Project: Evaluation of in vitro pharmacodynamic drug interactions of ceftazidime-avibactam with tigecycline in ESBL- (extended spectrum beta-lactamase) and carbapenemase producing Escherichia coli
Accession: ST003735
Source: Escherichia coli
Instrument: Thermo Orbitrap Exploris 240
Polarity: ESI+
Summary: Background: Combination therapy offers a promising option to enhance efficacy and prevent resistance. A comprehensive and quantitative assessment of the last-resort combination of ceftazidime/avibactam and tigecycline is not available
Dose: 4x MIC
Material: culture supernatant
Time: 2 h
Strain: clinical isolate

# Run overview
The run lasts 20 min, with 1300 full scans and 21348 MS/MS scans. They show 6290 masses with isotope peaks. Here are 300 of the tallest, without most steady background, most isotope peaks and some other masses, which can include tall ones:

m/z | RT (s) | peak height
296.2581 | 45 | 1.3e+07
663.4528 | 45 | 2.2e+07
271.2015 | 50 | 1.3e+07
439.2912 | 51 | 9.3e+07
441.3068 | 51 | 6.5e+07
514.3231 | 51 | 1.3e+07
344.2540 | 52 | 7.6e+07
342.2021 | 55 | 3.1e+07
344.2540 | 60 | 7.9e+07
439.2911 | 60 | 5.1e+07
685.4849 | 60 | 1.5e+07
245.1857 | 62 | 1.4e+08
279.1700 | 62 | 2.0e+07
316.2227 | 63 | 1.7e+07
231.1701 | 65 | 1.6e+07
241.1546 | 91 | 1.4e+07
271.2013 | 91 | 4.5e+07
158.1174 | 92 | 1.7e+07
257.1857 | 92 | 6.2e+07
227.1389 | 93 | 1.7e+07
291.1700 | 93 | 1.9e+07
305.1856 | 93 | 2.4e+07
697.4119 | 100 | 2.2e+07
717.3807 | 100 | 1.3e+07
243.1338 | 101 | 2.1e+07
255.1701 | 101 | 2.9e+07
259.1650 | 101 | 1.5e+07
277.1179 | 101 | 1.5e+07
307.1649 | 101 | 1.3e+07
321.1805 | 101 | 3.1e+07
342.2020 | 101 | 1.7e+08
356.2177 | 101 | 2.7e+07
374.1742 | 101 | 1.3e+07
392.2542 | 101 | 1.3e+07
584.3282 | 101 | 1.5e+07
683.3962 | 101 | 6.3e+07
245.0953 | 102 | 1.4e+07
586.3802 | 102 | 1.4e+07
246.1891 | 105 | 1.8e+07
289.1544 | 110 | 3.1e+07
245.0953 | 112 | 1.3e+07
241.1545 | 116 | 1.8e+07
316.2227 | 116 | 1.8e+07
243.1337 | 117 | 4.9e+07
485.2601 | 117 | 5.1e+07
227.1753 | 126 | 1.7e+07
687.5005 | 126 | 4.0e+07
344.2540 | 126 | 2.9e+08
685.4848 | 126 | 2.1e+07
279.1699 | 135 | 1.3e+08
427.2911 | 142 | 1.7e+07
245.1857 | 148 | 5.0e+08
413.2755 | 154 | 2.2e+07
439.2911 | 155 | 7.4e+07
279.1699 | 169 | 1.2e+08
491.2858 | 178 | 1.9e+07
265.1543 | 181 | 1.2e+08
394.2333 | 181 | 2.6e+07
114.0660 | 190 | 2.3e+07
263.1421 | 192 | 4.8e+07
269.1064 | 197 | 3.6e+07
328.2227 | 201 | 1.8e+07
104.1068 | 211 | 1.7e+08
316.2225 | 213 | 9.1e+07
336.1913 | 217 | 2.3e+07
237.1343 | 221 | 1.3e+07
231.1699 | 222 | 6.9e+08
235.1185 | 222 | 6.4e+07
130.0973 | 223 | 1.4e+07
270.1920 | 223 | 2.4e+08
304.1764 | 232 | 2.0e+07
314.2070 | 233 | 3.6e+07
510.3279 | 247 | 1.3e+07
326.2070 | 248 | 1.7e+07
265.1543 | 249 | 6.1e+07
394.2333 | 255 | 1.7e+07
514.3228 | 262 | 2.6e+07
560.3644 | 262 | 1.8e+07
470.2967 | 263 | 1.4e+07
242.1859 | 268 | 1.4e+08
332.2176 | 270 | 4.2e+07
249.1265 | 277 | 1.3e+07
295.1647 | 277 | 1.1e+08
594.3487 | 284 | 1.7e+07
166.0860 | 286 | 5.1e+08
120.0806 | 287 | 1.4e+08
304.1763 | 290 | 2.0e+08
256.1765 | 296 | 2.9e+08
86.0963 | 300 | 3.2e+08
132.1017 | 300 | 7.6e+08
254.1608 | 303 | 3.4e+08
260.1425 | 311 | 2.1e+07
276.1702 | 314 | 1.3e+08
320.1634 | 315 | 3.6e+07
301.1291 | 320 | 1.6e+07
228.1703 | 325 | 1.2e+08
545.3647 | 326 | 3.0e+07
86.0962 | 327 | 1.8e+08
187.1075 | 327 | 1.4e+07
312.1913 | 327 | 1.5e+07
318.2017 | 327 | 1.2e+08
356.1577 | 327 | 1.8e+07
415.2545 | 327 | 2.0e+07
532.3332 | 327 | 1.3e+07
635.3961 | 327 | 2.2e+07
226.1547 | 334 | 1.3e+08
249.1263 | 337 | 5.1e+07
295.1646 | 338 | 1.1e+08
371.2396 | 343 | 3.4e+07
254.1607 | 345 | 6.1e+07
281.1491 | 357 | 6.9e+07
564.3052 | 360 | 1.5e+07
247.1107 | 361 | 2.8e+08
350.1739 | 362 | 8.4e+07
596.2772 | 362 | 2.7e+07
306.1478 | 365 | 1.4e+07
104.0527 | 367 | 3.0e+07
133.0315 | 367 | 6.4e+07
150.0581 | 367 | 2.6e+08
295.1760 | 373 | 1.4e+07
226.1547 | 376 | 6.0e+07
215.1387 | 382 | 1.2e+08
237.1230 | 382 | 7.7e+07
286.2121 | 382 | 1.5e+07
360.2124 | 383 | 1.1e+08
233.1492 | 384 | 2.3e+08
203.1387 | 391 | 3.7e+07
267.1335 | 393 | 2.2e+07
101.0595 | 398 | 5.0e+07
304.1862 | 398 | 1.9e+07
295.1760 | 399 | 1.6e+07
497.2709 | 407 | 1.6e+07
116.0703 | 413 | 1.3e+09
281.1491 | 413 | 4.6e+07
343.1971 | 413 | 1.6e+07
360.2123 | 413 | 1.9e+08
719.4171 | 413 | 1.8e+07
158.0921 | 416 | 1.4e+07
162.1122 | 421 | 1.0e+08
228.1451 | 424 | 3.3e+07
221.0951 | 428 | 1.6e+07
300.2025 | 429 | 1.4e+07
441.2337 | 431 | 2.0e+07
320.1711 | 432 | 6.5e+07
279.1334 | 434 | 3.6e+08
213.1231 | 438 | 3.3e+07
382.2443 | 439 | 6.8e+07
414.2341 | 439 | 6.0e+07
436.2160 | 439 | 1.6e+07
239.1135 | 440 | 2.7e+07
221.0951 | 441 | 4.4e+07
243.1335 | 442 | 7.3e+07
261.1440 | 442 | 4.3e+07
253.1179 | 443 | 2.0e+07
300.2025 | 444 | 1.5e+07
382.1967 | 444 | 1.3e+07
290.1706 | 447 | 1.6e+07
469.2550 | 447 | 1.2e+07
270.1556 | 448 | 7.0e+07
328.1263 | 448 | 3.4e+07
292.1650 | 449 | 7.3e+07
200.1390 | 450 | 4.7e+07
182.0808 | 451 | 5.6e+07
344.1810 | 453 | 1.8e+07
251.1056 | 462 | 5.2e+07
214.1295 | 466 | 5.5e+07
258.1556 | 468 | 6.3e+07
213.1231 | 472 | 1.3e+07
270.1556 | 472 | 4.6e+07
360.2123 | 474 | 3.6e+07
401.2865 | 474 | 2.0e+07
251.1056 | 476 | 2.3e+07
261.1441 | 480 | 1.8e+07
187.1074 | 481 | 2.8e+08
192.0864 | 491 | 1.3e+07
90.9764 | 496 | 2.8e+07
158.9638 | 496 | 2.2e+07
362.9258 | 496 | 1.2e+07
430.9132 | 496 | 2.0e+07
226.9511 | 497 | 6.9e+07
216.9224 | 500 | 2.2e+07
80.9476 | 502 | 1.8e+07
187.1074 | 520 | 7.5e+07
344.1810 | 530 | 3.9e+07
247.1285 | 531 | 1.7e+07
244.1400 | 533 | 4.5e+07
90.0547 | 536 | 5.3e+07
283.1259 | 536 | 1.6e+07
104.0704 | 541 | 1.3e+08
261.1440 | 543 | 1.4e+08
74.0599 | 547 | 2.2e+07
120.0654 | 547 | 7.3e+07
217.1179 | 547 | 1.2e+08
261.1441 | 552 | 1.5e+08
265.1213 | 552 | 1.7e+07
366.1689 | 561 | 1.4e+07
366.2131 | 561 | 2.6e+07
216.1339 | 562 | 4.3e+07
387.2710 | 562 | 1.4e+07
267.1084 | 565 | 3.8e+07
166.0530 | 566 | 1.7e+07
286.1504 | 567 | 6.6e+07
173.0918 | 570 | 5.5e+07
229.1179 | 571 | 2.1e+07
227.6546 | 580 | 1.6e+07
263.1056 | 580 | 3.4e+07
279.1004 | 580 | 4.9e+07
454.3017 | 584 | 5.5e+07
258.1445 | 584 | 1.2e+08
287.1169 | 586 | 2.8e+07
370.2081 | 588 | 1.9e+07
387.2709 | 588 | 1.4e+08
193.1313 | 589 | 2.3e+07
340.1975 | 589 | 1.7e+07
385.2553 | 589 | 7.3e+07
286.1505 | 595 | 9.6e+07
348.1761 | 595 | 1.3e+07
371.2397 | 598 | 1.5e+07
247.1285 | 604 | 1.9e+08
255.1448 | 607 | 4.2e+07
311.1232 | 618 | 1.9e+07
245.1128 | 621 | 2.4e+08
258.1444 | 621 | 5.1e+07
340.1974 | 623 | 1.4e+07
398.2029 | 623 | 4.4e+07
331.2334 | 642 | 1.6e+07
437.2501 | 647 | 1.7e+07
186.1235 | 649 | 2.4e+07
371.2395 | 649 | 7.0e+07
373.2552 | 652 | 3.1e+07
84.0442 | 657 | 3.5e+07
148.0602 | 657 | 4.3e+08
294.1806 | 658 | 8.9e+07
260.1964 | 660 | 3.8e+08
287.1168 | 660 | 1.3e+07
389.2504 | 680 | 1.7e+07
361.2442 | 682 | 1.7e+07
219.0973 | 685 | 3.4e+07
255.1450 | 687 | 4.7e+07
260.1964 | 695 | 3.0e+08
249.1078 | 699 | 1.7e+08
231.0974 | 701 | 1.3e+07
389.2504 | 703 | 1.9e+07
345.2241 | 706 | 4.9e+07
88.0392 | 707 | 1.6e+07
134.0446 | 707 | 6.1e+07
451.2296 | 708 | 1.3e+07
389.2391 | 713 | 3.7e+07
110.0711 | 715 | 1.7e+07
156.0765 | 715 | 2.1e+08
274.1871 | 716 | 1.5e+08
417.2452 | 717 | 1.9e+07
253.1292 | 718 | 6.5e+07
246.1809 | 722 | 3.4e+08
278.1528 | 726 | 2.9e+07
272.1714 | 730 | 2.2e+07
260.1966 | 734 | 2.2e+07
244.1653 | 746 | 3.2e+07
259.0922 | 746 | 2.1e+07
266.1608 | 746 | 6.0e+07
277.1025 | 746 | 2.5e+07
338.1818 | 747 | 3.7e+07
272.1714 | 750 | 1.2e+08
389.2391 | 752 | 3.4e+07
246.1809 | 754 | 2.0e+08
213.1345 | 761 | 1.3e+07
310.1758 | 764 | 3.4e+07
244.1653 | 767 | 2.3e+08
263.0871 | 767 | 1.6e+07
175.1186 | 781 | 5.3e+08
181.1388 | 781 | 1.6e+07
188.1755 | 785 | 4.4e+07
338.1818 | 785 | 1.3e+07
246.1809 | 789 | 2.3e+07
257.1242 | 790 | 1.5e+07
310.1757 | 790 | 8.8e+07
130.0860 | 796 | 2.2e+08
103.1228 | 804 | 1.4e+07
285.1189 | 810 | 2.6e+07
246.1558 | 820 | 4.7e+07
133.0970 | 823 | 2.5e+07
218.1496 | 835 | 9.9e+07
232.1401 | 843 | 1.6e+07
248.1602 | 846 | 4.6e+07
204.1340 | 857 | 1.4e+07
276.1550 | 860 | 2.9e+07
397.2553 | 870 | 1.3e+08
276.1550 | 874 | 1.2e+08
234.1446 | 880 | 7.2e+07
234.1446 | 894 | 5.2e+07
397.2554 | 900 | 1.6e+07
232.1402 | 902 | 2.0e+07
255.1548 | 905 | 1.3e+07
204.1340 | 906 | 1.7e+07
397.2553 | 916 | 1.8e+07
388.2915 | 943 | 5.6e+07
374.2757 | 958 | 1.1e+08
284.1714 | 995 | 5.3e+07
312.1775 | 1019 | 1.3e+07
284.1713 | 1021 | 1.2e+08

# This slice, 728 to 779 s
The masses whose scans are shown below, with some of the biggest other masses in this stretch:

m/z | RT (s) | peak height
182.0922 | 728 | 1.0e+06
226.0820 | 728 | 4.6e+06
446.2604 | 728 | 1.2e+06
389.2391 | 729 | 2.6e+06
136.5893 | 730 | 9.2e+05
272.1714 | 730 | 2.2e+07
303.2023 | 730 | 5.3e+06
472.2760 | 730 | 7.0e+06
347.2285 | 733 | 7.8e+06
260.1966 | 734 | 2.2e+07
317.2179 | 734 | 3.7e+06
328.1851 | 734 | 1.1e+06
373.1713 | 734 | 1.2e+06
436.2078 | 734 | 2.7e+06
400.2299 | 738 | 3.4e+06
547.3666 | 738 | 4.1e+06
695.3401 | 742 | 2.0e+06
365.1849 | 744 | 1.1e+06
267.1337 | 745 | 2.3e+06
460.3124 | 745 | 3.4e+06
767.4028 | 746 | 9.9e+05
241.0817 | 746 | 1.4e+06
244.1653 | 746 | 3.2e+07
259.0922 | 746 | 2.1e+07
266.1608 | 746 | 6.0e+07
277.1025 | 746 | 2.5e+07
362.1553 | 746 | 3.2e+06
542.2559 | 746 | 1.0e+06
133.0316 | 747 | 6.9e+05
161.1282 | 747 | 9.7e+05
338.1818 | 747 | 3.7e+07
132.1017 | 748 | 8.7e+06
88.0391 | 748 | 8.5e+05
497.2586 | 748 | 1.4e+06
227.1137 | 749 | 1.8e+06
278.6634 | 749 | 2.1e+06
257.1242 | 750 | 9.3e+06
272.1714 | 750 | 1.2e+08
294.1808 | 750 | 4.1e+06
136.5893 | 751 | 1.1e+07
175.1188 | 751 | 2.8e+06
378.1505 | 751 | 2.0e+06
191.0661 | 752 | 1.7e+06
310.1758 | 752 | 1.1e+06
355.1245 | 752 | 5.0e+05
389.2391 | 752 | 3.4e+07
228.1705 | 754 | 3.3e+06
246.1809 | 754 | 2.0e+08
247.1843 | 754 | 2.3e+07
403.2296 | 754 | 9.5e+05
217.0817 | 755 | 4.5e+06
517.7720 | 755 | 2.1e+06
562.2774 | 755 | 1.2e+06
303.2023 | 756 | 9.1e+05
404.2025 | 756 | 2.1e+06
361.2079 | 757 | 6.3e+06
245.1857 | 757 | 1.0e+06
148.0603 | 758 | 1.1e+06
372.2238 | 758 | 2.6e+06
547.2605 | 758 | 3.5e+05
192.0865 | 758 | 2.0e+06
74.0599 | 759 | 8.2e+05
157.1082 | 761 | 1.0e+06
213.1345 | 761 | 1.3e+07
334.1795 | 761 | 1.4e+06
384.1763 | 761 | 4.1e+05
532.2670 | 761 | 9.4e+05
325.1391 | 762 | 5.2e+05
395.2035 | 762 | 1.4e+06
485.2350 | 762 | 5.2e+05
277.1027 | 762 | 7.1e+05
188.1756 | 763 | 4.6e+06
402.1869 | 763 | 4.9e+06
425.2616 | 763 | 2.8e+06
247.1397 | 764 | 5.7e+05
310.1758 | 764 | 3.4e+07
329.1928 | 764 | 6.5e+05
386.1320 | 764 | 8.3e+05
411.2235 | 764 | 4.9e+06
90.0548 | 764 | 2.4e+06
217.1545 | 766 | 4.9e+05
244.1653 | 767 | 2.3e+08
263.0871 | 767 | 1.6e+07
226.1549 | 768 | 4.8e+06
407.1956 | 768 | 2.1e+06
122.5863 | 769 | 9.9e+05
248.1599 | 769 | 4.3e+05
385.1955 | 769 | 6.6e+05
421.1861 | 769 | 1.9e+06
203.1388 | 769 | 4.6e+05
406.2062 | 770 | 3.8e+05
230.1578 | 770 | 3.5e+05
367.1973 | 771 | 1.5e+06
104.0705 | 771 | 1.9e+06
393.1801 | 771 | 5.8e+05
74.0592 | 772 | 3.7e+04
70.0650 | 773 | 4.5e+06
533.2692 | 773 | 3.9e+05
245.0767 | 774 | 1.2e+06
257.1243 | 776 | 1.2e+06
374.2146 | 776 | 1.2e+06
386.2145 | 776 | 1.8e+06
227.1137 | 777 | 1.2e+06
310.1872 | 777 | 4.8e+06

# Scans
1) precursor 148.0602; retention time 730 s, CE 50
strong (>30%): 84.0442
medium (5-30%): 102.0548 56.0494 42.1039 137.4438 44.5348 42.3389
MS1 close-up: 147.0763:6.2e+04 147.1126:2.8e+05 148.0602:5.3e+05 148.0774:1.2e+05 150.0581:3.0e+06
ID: Likely glutamic acid, NC(CCC(=O)O)C(=O)O or a close isomer (C5H9NO4, [M+H]+). (p = 0.75). Likely class: Carboxylic acids and derivatives.
Annotated peaks:
  102.0548 C4H8NO2+ (CH2O2 lost)
  84.0442 C4H6NO+ (CH2O2 + H2O lost)
  56.0494 C3H6N+ (C2H4O4 lost)
Possible structures for C5H9NO4 [M+H]+ (probability):
  glutamic acid, NC(CCC(=O)O)C(=O)O 46%
  not listed 54%

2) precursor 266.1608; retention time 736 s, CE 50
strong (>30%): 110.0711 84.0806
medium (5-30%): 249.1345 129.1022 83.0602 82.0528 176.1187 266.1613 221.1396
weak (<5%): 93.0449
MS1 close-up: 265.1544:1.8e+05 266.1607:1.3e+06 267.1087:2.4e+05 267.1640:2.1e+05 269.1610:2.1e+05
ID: Composition C12H20N5O2+; not identified further. (p = 0.95). Likely class: Carboxylic acids and derivatives.
Annotated peaks:
  266.1613 precursor
  249.1345 C12H17N4O2+ (NH3 lost)
  176.1187 C10H14N3+ (C2H6N2O2 lost)
  129.1022 C6H13N2O+
  110.0711 C5H8N3+
  93.0449 C5H5N2+
  84.0806 C5H10N+
  83.0602 C4H7N2+

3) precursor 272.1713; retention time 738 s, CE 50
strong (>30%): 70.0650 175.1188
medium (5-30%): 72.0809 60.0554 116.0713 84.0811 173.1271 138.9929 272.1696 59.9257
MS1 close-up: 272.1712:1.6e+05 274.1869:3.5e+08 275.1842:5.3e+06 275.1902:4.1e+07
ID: Ion C11H22N5O3+, likely [M+H]+ of C11H21N5O3; structure open. (p = 0.98). Likely class: Carboxylic acids and derivatives.
Annotated peaks:
  272.1696 precursor
  175.1188 C6H15N4O2+ (C5H7NO lost)
  116.0713 C5H10NO2+
  84.0811 C5H10N+
  72.0809 C4H10N+
  70.0650 C4H8N+
Possible structures for C11H21N5O3 [M+H]+ (probability):
  Prolylarginine, N=C(N)NCCCC(NC(=O)C1CCCN1)C(=O)O 6%
  NC(N)=NCCCC(N)C(=O)N1CCCC1C(=O)O 4%
  not listed 90%

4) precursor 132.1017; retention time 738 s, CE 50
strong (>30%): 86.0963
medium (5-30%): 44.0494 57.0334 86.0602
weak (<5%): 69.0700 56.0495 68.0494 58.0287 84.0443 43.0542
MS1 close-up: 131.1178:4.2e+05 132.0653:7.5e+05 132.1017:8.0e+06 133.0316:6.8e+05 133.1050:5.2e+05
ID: Level 3: C6H13NO2 | [M+H]+ | Leucine or isomer | C(N)(CC(C)C)C(=O)O Alternative with the same formula: Norleucine (CCCCC(N)C(=O)O). Compound class: Organic acids and derivatives > Carboxylic acids and derivatives.
Annotated peaks:
  86.0963 C5H12N+ (CH2O2 lost)
  69.0700 C5H9+ (CH5NO2 lost)
  44.0494 C2H6N+ (C4H8O2 lost)
  43.0542 C3H7+ (C3H7NO2 lost)

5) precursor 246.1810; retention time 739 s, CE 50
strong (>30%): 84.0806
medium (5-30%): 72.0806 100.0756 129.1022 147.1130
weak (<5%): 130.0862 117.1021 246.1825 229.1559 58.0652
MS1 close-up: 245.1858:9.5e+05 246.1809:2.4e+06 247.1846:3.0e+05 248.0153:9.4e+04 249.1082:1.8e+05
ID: Ion C11H24N3O3+, likely [M+H]+ of C11H23N3O3; structure open. (p = 0.99). Likely class: Carboxylic acids and derivatives.
Annotated peaks:
  246.1825 precursor
  147.1130 C6H15N2O2+ (C5H9NO lost)
  129.1022 C6H13N2O+
  100.0756 C5H10NO+
  84.0806 C5H10N+
  72.0806 C4H10N+

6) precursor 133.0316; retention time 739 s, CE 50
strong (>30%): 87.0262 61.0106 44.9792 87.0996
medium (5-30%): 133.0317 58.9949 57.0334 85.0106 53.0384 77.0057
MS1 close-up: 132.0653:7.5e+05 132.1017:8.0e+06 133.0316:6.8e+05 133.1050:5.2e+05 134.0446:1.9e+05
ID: Composition C5H9O2S+; not identified further. (p = 1.00).
Annotated peaks:
  133.0317 precursor
  87.0262 C4H7S+ (CH2O2 lost)
  85.0106 C4H5S+ (CH4O2 lost)
  77.0057 C2H5OS+ (C3H4O lost)
  61.0106 C2H5S+ (C3H4O2 lost)
  58.9949 C2H3S+ (C3H6O2 lost)
  57.0334 C3H5O+ (C2H4OS lost)
  53.0384 C4H5+ (CH4O2S lost)
  44.9792 CHS+ (C4H8O2 lost)

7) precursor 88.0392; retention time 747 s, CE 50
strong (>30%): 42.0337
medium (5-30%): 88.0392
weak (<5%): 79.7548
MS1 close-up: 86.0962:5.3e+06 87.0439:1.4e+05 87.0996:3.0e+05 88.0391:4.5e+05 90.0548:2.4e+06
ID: Ion C3H6NO2+, likely [M+H]+ of C3H5NO2; structure open. A better scan would help confirm this. (p = 0.78).
Annotated peaks:
  88.0392 precursor
  42.0337 C2H4N+ (CH2O2 lost)
Possible structures for C3H5NO2 [M+H]+ (probability):
  2-Oxazolidinone, O=C1NCCO1 29%
  Dehydroalanine, C=C(N)C(=O)O 4%
  not listed 67%

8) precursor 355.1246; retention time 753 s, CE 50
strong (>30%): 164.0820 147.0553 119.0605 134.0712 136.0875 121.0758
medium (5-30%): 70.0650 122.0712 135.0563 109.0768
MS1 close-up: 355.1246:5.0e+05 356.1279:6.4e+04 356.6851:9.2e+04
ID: Small ions: 134.0712 C7H8N3+, 122.0712 C6H8N3+, 121.0758 C7H9N2+, 119.0605 C7H7N2+, 70.0650 C4H8N+. No formula scored well. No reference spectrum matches.

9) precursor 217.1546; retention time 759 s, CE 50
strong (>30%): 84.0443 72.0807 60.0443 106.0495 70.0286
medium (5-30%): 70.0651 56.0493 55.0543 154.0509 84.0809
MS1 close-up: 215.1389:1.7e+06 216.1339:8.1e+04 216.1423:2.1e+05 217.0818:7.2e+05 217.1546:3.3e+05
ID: Ion C10H21N2O3+, likely [M+H]+ of C10H20N2O3; structure open. (p = 0.83) Likely class: Carboxylic acids and derivatives. The spectrum may be mixed.
Annotated peaks:
  106.0495 C3H8NO3+
  84.0809 C5H10N+
  84.0443 C4H6NO+
  72.0807 C4H10N+
  70.0651 C4H8N+
  70.0286 C3H4NO+
  60.0443 C2H6NO+
  56.0493 C3H6N+
  55.0543 C4H7+

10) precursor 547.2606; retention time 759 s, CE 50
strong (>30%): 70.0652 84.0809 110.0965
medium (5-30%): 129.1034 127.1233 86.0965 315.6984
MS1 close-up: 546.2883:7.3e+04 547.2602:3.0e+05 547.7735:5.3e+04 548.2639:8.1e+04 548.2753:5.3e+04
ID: Small ions: 127.1233 C7H15N2+, 110.0965 C7H12N+, 86.0965 C5H12N+, 84.0809 C5H10N+, 70.0652 C4H8N+. Ranked ion formulas (unconfirmed): C23H39N4O11+ 0.27. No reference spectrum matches.

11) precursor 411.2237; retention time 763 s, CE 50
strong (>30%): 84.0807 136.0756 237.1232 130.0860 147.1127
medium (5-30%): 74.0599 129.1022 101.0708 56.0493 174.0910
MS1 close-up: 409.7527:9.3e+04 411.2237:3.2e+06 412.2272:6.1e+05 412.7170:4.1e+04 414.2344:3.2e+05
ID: Likely Thr-Tyr-Lys, CC(O)C(N)C(=O)NC(Cc1ccc(O)cc1)C(=O)NC(CCCCN)C(=O)O or a close isomer (C19H30N4O6, [M+H]+). (p = 0.74). Likely class: Polypeptides.
Annotated peaks:
  237.1232 C12H17N2O3+
  174.0910 C11H12NO+
  147.1127 C6H15N2O2+
  136.0756 C8H10NO+
  130.0860 C6H12NO2+
  129.1022 C6H13N2O+
  101.0708 C4H9N2O+
  84.0807 C5H10N+
  74.0599 C3H8NO+
  56.0493 C3H6N+

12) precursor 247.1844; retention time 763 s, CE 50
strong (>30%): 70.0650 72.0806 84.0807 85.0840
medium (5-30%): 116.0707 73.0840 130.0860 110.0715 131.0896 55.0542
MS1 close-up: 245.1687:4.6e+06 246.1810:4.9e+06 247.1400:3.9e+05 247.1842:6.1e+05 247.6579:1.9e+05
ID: Ion C11H24N3O3+, likely [M+H]+ of C11H23N3O3; structure open. (p = 0.93) Likely class: Carboxylic acids and derivatives. What was isolated is the M+1 isotope of that ion. The spectrum may be mixed.

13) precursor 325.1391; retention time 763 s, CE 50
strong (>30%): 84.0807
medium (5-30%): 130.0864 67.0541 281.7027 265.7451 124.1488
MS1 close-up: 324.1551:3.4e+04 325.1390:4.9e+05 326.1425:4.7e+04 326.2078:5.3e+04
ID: Ion formula probably C15H21N2O6+. (p = 0.68).
Annotated peaks:
  130.0864 C6H12NO2+
  84.0807 C5H10N+
  67.0541 C5H7+

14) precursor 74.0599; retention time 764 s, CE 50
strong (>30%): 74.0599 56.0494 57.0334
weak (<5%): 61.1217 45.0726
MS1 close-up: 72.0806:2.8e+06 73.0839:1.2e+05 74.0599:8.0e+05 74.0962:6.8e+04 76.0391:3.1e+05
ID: Composition C3H8NO+; not identified further. (p = 1.00).
Annotated peaks:
  74.0599 precursor
  57.0334 C3H5O+ (NH3 lost)
  56.0494 C3H6N+ (H2O lost)
Possible structures for C3H7NO [M+H]+ (probability):
  N-Methylacetamide, CNC(C)=O 13%
  Propanamide, CCC(N)=O 13%
  2-aminoprop-2-en-1-ol, C=C(N)CO 11%
  Aminoacetone, CC(=O)CN 9%
  Acetone oxime, CC(C)=NO 6%
  not listed 48%

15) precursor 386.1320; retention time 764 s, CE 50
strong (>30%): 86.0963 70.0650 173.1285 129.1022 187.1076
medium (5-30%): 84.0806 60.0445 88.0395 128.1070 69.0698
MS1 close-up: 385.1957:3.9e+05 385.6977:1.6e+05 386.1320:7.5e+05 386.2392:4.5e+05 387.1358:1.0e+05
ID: Ion C12H25N3O9P+, likely [M+H]+ of C12H24N3O9P; structure open. (p = 0.76).
Annotated peaks:
  187.1076 C8H15N2O3+
  173.1285 C8H17N2O2+
  129.1022 C6H13N2O+
  128.1070 C7H14NO+
  88.0395 C3H6NO2+
  86.0963 C5H12N+
  84.0806 C5H10N+
  70.0650 C4H8N+
  69.0698 C5H9+
  60.0445 C2H6NO+
Possible structures for C12H24N3O9P [M+H]+ (probability):
  CC(C)CC(NC(=O)C(N)CO)C(=O)NC(COP(=O)(O)O)C(=O)O (in silico) 7%
  CCC(C)C(NC(=O)C(N)CO)C(=O)NC(COP(=O)(O)O)C(=O)O (in silico) 4%
  not listed 89%

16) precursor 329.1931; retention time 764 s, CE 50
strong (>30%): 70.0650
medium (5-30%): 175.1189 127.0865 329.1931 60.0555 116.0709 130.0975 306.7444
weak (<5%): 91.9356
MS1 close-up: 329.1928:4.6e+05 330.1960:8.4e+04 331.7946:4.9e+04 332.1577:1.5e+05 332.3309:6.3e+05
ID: [M+H]+ of C13H24N6O4; a weak lead is H-Gly-Pro-Arg-OH, NCC(=O)N1CCCC1C(=O)NC(CCCN=C(N)N)C(=O)O or something close to it. (p = 0.68). Likely class: Polypeptides.
Annotated peaks:
  329.1931 precursor
  175.1189 C6H15N4O2+
  130.0975 C5H12N3O+
  127.0865 C6H11N2O+
  116.0709 C5H10NO2+
  70.0650 C4H8N+

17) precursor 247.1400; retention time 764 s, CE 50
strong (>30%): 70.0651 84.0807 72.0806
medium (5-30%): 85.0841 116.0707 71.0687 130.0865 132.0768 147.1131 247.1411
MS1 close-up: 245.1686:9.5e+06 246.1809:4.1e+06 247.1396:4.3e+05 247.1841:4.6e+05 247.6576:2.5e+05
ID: Ion formula probably C9H19N4O4+. (p = 0.53) Likely class: Carboxylic acids and derivatives. The spectrum may be mixed.
Annotated peaks:
  247.1411 precursor
  147.1131 C6H15N2O2+
  132.0768 C4H10N3O2+
  130.0865 C6H12NO2+
  116.0707 C5H10NO2+
  84.0807 C5H10N+
  72.0806 C4H10N+
  70.0651 C4H8N+

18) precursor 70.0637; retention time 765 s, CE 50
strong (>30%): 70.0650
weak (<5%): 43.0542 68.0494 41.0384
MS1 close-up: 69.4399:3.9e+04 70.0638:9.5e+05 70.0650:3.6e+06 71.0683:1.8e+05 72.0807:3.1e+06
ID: Ion formula probably C4H8N+. (p = 0.88).
Annotated peaks:
  70.0650 precursor
  43.0542 C3H7+ (HCN lost)
  41.0384 C3H5+ (CH3N lost)

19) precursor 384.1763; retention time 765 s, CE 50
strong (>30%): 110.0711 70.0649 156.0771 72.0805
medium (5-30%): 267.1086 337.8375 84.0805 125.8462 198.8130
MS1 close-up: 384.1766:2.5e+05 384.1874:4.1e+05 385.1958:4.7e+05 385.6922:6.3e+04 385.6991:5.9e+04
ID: Small ions: 110.0711 C5H8N3+, 84.0805 C5H10N+, 72.0805 C4H10N+, 70.0649 C4H8N+. No formula scored well. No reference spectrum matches. The spectrum may be mixed.

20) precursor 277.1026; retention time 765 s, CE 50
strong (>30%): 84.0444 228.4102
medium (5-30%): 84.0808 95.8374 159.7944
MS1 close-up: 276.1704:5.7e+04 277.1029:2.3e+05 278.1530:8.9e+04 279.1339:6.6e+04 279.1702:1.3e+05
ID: [M+H]+ of C10H16N2O7; a weak lead is .gamma.-Glutamyl-L-glutamic Acid, NC(CCC(=O)NC(CCC(=O)O)C(=O)O)C(=O)O or something close to it. (p = 0.65). Likely class: Carboxylic acids and derivatives.
Annotated peaks:
  84.0808 C5H10N+
  84.0444 C4H6NO+
Possible structures for C10H16N2O7 [M+H]+ (probability):
  .gamma.-Glutamyl-L-glutamic Acid, NC(CCC(=O)NC(CCC(=O)O)C(=O)O)C(=O)O 15%
  Glu-glu, NC(CCC(=O)O)C(=O)NC(CCC(=O)O)C(=O)O 5%
  not listed 80%

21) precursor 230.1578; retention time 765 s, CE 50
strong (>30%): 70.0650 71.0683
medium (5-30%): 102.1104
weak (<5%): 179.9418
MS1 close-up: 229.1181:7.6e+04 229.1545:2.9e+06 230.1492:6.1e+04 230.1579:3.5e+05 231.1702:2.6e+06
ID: Composition C11H21N2O3+; not identified further. What was isolated is the M+1 isotope of that ion. (p = 0.93)

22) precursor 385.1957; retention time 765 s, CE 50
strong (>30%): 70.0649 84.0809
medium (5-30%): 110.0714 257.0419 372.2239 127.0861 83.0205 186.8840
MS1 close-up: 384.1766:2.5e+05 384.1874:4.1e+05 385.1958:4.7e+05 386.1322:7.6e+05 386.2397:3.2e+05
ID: Small ions: 127.0861 C6H11N2O+, 110.0714 C5H8N3+, 84.0809 C5H10N+, 70.0649 C4H8N+. No formula scored well. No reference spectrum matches.

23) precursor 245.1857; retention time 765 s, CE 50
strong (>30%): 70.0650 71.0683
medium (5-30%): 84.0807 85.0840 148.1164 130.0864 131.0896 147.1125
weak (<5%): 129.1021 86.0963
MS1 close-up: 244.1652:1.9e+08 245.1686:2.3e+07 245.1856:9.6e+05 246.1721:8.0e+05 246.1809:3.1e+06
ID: Ion C12H25N2O3+, likely [M+H]+ of C12H24N2O3; structure open. (p = 0.73) Likely class: Carboxylic acids and derivatives. The spectrum may be mixed.
Annotated peaks:
  147.1125 C6H15N2O2+ (C6H10O lost)
  130.0864 C6H12NO2+
  129.1021 C6H13N2O+
  86.0963 C5H12N+
  84.0807 C5H10N+
  70.0650 C4H8N+
Possible structures for C12H24N2O3 [M+H]+ (probability):
  6-amino-2-(hexanoylamino)hexanoic acid, CCCCCC(=O)NC(CCCCN)C(=O)O 11%
  Ornithine-C7:0, CCCCCCC(=O)NC(CCCN)C(=O)O 5%
  not listed 84%

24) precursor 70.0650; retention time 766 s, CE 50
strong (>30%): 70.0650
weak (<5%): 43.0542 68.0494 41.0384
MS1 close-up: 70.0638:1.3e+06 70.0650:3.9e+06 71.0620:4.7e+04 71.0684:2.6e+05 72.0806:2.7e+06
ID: Composition C4H8N+; not identified further. (p = 0.99).
Annotated peaks:
  70.0650 precursor
  43.0542 C3H7+ (HCN lost)
  41.0384 C3H5+ (CH3N lost)

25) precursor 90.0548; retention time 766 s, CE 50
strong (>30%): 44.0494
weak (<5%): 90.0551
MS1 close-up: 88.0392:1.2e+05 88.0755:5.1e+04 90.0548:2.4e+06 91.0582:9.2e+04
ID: [M+H]+ of C3H7NO2; best candidate, uncertain: Alanine, CC(N)C(=O)O. (p = 0.51). Likely class: Carboxylic acids and derivatives.
Annotated peaks:
  90.0551 precursor
  44.0494 C2H6N+ (CH2O2 lost)
Possible structures for C3H7NO2 [M+H]+ (probability):
  Alanine, CC(N)C(=O)O 51%
  Sarcosine, CNCC(=O)O 13%
  not listed 36%

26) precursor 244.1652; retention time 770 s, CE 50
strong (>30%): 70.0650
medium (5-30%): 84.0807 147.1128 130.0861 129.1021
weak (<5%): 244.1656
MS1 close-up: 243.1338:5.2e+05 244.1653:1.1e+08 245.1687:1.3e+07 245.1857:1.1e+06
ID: [M+H]+ of C11H21N3O3; a weak lead is Lysylproline, NCCCCC(N)C(=O)N1CCCC1C(=O)O or something close to it. (p = 0.50). Likely class: Carboxylic acids and derivatives.
Annotated peaks:
  244.1656 precursor
  147.1128 C6H15N2O2+ (C5H7NO lost)
  130.0861 C6H12NO2+
  129.1021 C6H13N2O+
  84.0807 C5H10N+
  70.0650 C4H8N+
Possible structures for C11H21N3O3 [M+H]+ (probability):
  Lysylproline, NCCCCC(N)C(=O)N1CCCC1C(=O)O 17%
  prolyllysine, NCCCCC(NC(=O)C1CCCN1)C(=O)O 14%
  not listed 69%

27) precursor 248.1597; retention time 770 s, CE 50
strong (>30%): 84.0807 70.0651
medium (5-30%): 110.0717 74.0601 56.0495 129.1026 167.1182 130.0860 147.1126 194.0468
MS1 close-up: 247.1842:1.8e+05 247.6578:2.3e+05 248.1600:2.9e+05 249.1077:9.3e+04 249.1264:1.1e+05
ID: Likely Thr-Lys, CC(O)C(N)C(=O)NC(CCCCN)C(=O)O or a close isomer (C10H21N3O4, [M+H]+). (p = 0.71). Likely class: Carboxylic acids and derivatives.
Annotated peaks:
  167.1182 C9H15N2O+
  147.1126 C6H15N2O2+
  130.0860 C6H12NO2+
  129.1026 C6H13N2O+
  110.0717 C5H8N3+
  84.0807 C5H10N+
  74.0601 C3H8NO+
  70.0651 C4H8N+
  56.0495 C3H6N+

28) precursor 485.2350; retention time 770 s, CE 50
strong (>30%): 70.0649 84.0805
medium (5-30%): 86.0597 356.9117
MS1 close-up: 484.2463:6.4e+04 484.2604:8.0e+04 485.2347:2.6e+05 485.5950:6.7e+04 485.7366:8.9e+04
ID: Ion formula probably C20H33N6O8+. (p = 0.68).
Annotated peaks:
  86.0597 C4H8NO+
  84.0805 C5H10N+
  70.0649 C4H8N+

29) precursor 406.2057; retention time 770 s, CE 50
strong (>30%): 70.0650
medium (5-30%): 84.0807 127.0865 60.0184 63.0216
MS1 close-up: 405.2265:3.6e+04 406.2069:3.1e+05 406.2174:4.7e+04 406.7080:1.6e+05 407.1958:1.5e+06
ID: Small ions: 127.0865 C6H11N2O+, 84.0807 C5H10N+, 70.0650 C4H8N+. No formula scored well. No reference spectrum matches.

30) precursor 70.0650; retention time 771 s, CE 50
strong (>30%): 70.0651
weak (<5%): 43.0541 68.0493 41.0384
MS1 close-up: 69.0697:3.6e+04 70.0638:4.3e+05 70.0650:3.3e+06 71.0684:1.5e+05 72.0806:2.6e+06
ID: Composition C4H8N+; not identified further. (p = 0.99).
Annotated peaks:
  70.0651 precursor
  43.0541 C3H7+ (HCN lost)
  41.0384 C3H5+ (CH3N lost)

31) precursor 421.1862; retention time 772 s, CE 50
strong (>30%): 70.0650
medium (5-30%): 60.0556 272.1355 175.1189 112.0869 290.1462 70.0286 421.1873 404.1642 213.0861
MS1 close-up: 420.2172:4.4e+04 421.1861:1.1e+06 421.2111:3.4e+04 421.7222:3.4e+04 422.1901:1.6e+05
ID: [M+H]+ of C15H28N6O6S; a weak lead is Arg-Asp-Met, CSCCC(NC(=O)C(CC(=O)O)NC(=O)C(N)CCCN=C(N)N)C(=O)O or something close to it. (p = 0.58). Likely class: Polypeptides.
Annotated peaks:
  421.1873 precursor
  290.1462 C10H20N5O5+
  272.1355 C10H18N5O4+
  213.0861 C9H13N2O4+
  175.1189 C6H15N4O2+
  112.0869 C5H10N3+
  70.0650 C4H8N+
  70.0286 C3H4NO+

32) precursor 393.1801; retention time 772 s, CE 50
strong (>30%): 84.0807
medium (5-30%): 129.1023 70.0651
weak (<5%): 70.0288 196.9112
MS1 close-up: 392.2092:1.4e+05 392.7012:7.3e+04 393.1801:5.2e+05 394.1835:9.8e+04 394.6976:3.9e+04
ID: [M+H]+ of C15H28N4O6S; a weak lead is Lys-Met-Asp, CSCCC(NC(=O)C(N)CCCCN)C(=O)NC(CC(=O)O)C(=O)O or something close to it. (p = 0.51).
Annotated peaks:
  129.1023 C6H13N2O+
  84.0807 C5H10N+
  70.0651 C4H8N+
  70.0288 C3H4NO+

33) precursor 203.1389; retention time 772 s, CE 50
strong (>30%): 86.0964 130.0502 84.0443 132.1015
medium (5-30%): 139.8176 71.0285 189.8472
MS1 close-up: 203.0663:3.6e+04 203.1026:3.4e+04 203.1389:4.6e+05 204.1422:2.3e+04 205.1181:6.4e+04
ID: Ion C9H19N2O3+, likely [M+H]+ of C9H18N2O3; structure open. (p = 0.82). Likely class: Carboxylic acids and derivatives.
Annotated peaks:
  132.1015 C6H14NO2+ (C3H5NO lost)
  130.0502 C5H8NO3+ (C4H11N lost)
  86.0964 C5H12N+
  84.0443 C4H6NO+

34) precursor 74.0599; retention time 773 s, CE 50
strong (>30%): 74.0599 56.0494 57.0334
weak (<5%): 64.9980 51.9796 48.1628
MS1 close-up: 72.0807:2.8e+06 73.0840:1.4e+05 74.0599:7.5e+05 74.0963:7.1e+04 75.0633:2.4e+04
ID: Composition C3H8NO+; not identified further. May be an in-source fragment. (p = 1.00).
Annotated peaks:
  74.0599 precursor
  57.0334 C3H5O+ (NH3 lost)
  56.0494 C3H6N+ (H2O lost)

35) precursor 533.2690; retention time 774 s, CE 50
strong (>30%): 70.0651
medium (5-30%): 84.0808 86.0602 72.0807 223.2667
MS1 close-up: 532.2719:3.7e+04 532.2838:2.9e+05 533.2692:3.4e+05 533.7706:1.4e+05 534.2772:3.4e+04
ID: Small ions: 86.0602 C4H8NO+, 84.0808 C5H10N+, 72.0807 C4H10N+, 70.0651 C4H8N+. Ranked ion formulas (unconfirmed): C24H41N2O11+ 0.19. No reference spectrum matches.

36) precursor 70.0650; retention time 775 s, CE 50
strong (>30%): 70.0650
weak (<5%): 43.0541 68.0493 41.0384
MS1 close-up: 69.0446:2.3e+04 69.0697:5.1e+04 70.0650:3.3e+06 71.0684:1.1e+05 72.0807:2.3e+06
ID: Composition C4H8N+; not identified further. (p = 0.99).
Annotated peaks:
  70.0650 precursor
  43.0541 C3H7+ (HCN lost)
  41.0384 C3H5+ (CH3N lost)

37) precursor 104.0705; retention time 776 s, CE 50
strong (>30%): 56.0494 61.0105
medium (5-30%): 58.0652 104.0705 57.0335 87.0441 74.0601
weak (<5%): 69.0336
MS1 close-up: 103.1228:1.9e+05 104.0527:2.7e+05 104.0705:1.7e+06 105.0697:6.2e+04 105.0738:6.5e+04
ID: Ion C4H10NO2+, likely [M+H]+ of C4H9NO2; structure open. (p = 0.86).
Annotated peaks:
  104.0705 precursor
  87.0441 C4H7O2+ (NH3 lost)
  74.0601 C3H8NO+ (CH2O lost)
  58.0652 C3H8N+ (CH2O2 lost)
  57.0335 C3H5O+ (CH5NO lost)
  56.0494 C3H6N+ (CH4O2 lost)
Possible structures for C4H9NO2 [M+H]+ (probability):
  (3-aminooxetan-3-yl)methanol, NC1(CO)COC1 11%
  not listed 89%

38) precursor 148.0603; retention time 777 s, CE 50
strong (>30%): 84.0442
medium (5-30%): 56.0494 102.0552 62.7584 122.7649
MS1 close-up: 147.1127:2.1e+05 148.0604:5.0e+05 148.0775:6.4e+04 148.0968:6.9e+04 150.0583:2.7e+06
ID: Likely glutamic acid, NC(CCC(=O)O)C(=O)O or a close isomer (C5H9NO4, [M+H]+). (p = 0.75). Likely class: Carboxylic acids and derivatives.
Annotated peaks:
  102.0552 C4H8NO2+ (CH2O2 lost)
  84.0442 C4H6NO+ (CH2O2 + H2O lost)
  56.0494 C3H6N+ (C2H4O4 lost)
Possible structures for C5H9NO4 [M+H]+ (probability):
  glutamic acid, NC(CCC(=O)O)C(=O)O 47%
  not listed 53%

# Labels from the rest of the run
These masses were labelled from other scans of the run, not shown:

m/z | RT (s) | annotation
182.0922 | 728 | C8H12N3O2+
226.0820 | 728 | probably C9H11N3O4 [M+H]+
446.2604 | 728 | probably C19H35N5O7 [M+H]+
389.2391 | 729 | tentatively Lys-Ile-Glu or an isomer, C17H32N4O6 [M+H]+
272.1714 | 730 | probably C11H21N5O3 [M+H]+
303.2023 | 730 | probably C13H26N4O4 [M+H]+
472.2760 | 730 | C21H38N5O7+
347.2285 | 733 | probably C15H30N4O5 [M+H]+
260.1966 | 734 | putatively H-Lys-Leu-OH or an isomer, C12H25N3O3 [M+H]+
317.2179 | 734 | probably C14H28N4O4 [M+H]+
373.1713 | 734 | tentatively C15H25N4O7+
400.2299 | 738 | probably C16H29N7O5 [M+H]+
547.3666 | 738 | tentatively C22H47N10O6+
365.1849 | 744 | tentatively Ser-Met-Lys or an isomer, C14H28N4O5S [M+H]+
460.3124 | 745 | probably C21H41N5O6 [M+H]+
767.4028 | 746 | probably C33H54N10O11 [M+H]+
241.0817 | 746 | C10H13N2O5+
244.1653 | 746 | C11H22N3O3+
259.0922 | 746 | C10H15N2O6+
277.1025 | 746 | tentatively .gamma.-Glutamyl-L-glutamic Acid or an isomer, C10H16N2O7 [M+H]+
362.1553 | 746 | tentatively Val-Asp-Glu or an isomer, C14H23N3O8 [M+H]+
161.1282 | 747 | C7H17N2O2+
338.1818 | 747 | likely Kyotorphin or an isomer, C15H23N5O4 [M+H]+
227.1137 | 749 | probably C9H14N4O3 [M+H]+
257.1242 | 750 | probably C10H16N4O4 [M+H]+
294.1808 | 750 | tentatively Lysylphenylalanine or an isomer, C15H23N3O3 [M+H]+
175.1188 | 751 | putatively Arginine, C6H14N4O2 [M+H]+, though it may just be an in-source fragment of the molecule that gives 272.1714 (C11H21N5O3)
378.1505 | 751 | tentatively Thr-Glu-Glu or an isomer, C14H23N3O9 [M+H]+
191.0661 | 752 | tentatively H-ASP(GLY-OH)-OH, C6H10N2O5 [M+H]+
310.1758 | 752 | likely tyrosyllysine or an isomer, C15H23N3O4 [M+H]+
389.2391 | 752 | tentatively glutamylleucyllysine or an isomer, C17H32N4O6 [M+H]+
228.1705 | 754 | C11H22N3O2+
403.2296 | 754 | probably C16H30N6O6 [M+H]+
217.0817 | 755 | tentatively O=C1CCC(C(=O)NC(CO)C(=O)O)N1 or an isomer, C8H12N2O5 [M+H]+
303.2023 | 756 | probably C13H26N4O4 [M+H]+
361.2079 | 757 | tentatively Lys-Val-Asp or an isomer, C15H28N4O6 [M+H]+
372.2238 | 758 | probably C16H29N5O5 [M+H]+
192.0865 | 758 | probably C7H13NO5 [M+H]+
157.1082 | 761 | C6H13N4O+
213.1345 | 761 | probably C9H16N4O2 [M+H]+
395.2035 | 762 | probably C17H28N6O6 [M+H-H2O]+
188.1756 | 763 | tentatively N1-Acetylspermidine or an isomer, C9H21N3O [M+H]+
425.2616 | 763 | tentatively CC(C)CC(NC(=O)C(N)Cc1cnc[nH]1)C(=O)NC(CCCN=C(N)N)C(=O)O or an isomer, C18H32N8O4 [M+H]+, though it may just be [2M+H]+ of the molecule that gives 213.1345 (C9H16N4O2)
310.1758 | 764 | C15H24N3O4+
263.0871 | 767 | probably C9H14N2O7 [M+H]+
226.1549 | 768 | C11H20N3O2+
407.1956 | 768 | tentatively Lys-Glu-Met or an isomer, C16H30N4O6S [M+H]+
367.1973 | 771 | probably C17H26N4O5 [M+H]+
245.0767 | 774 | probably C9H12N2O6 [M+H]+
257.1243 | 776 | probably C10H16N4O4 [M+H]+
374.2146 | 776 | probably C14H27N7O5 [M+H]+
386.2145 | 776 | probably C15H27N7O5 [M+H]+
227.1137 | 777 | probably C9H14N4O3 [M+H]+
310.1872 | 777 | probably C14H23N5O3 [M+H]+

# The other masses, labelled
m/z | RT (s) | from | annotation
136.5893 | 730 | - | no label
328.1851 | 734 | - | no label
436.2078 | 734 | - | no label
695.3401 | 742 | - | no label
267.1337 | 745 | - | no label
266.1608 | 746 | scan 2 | C12H20N5O2+
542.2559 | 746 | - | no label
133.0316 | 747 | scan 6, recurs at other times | C5H9O2S+ (perhaps background, or a peak's tail)
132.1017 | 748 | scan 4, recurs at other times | tentatively Leucine or an isomer, C6H13NO2 [M+H]+ (perhaps background, or a peak's tail)
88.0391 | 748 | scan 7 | probably C3H5NO2 [M+H]+
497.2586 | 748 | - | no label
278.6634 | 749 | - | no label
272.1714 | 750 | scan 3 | probably C11H21N5O3 [M+H]+
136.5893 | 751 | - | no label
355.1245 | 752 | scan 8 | no label
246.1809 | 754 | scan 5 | probably C11H23N3O3 [M+H]+
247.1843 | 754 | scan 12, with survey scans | probably an isotope peak of 246.1809
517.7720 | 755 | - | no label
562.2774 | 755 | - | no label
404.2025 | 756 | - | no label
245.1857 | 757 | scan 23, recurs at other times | probably C12H24N2O3 [M+H]+ (the spectrum may be mixed) (perhaps background, or a peak's tail)
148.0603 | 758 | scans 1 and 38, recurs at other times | likely glutamic acid or an isomer, C5H9NO4 [M+H]+ (perhaps background, or a peak's tail)
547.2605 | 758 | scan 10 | no label
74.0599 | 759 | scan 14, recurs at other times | C3H8NO+ (perhaps background, or a peak's tail)
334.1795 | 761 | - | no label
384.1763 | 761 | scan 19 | no label
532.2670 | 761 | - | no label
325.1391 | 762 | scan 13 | tentatively C15H21N2O6+
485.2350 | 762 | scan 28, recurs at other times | tentatively C20H33N6O8+ (perhaps background, or a peak's tail)
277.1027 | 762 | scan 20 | tentatively .gamma.-Glutamyl-L-glutamic Acid or an isomer, C10H16N2O7 [M+H]+
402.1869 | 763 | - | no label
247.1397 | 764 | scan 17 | tentatively C9H19N4O4+ (the spectrum may be mixed)
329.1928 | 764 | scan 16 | tentatively H-Gly-Pro-Arg-OH or an isomer, C13H24N6O4 [M+H]+
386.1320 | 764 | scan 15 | probably C12H24N3O9P [M+H]+
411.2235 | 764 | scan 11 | likely Thr-Tyr-Lys or an isomer, C19H30N4O6 [M+H]+
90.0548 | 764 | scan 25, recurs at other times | tentatively Alanine, C3H7NO2 [M+H]+ (perhaps background, or a peak's tail)
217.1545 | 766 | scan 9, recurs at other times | probably C10H20N2O3 [M+H]+ (the spectrum may be mixed) (perhaps background, or a peak's tail)
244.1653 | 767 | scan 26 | tentatively Lysylproline or an isomer, C11H21N3O3 [M+H]+
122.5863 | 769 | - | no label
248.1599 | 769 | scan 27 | likely Thr-Lys or an isomer, C10H21N3O4 [M+H]+
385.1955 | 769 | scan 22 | no label
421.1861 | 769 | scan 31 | tentatively Arg-Asp-Met or an isomer, C15H28N6O6S [M+H]+
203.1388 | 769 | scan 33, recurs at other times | probably C9H18N2O3 [M+H]+ (perhaps background, or a peak's tail)
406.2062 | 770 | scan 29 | no label
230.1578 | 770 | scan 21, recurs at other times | perhaps an isotope peak of C11H21N2O3+ (perhaps background, or a peak's tail)
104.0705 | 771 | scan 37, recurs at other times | probably C4H9NO2 [M+H]+ (perhaps background, or a peak's tail)
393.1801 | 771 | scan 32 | tentatively Lys-Met-Asp or an isomer, C15H28N4O6S [M+H]+
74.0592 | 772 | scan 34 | C3H8NO+
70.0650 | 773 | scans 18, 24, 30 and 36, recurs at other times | tentatively C4H8N+ (perhaps background, or a peak's tail)
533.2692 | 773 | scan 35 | no label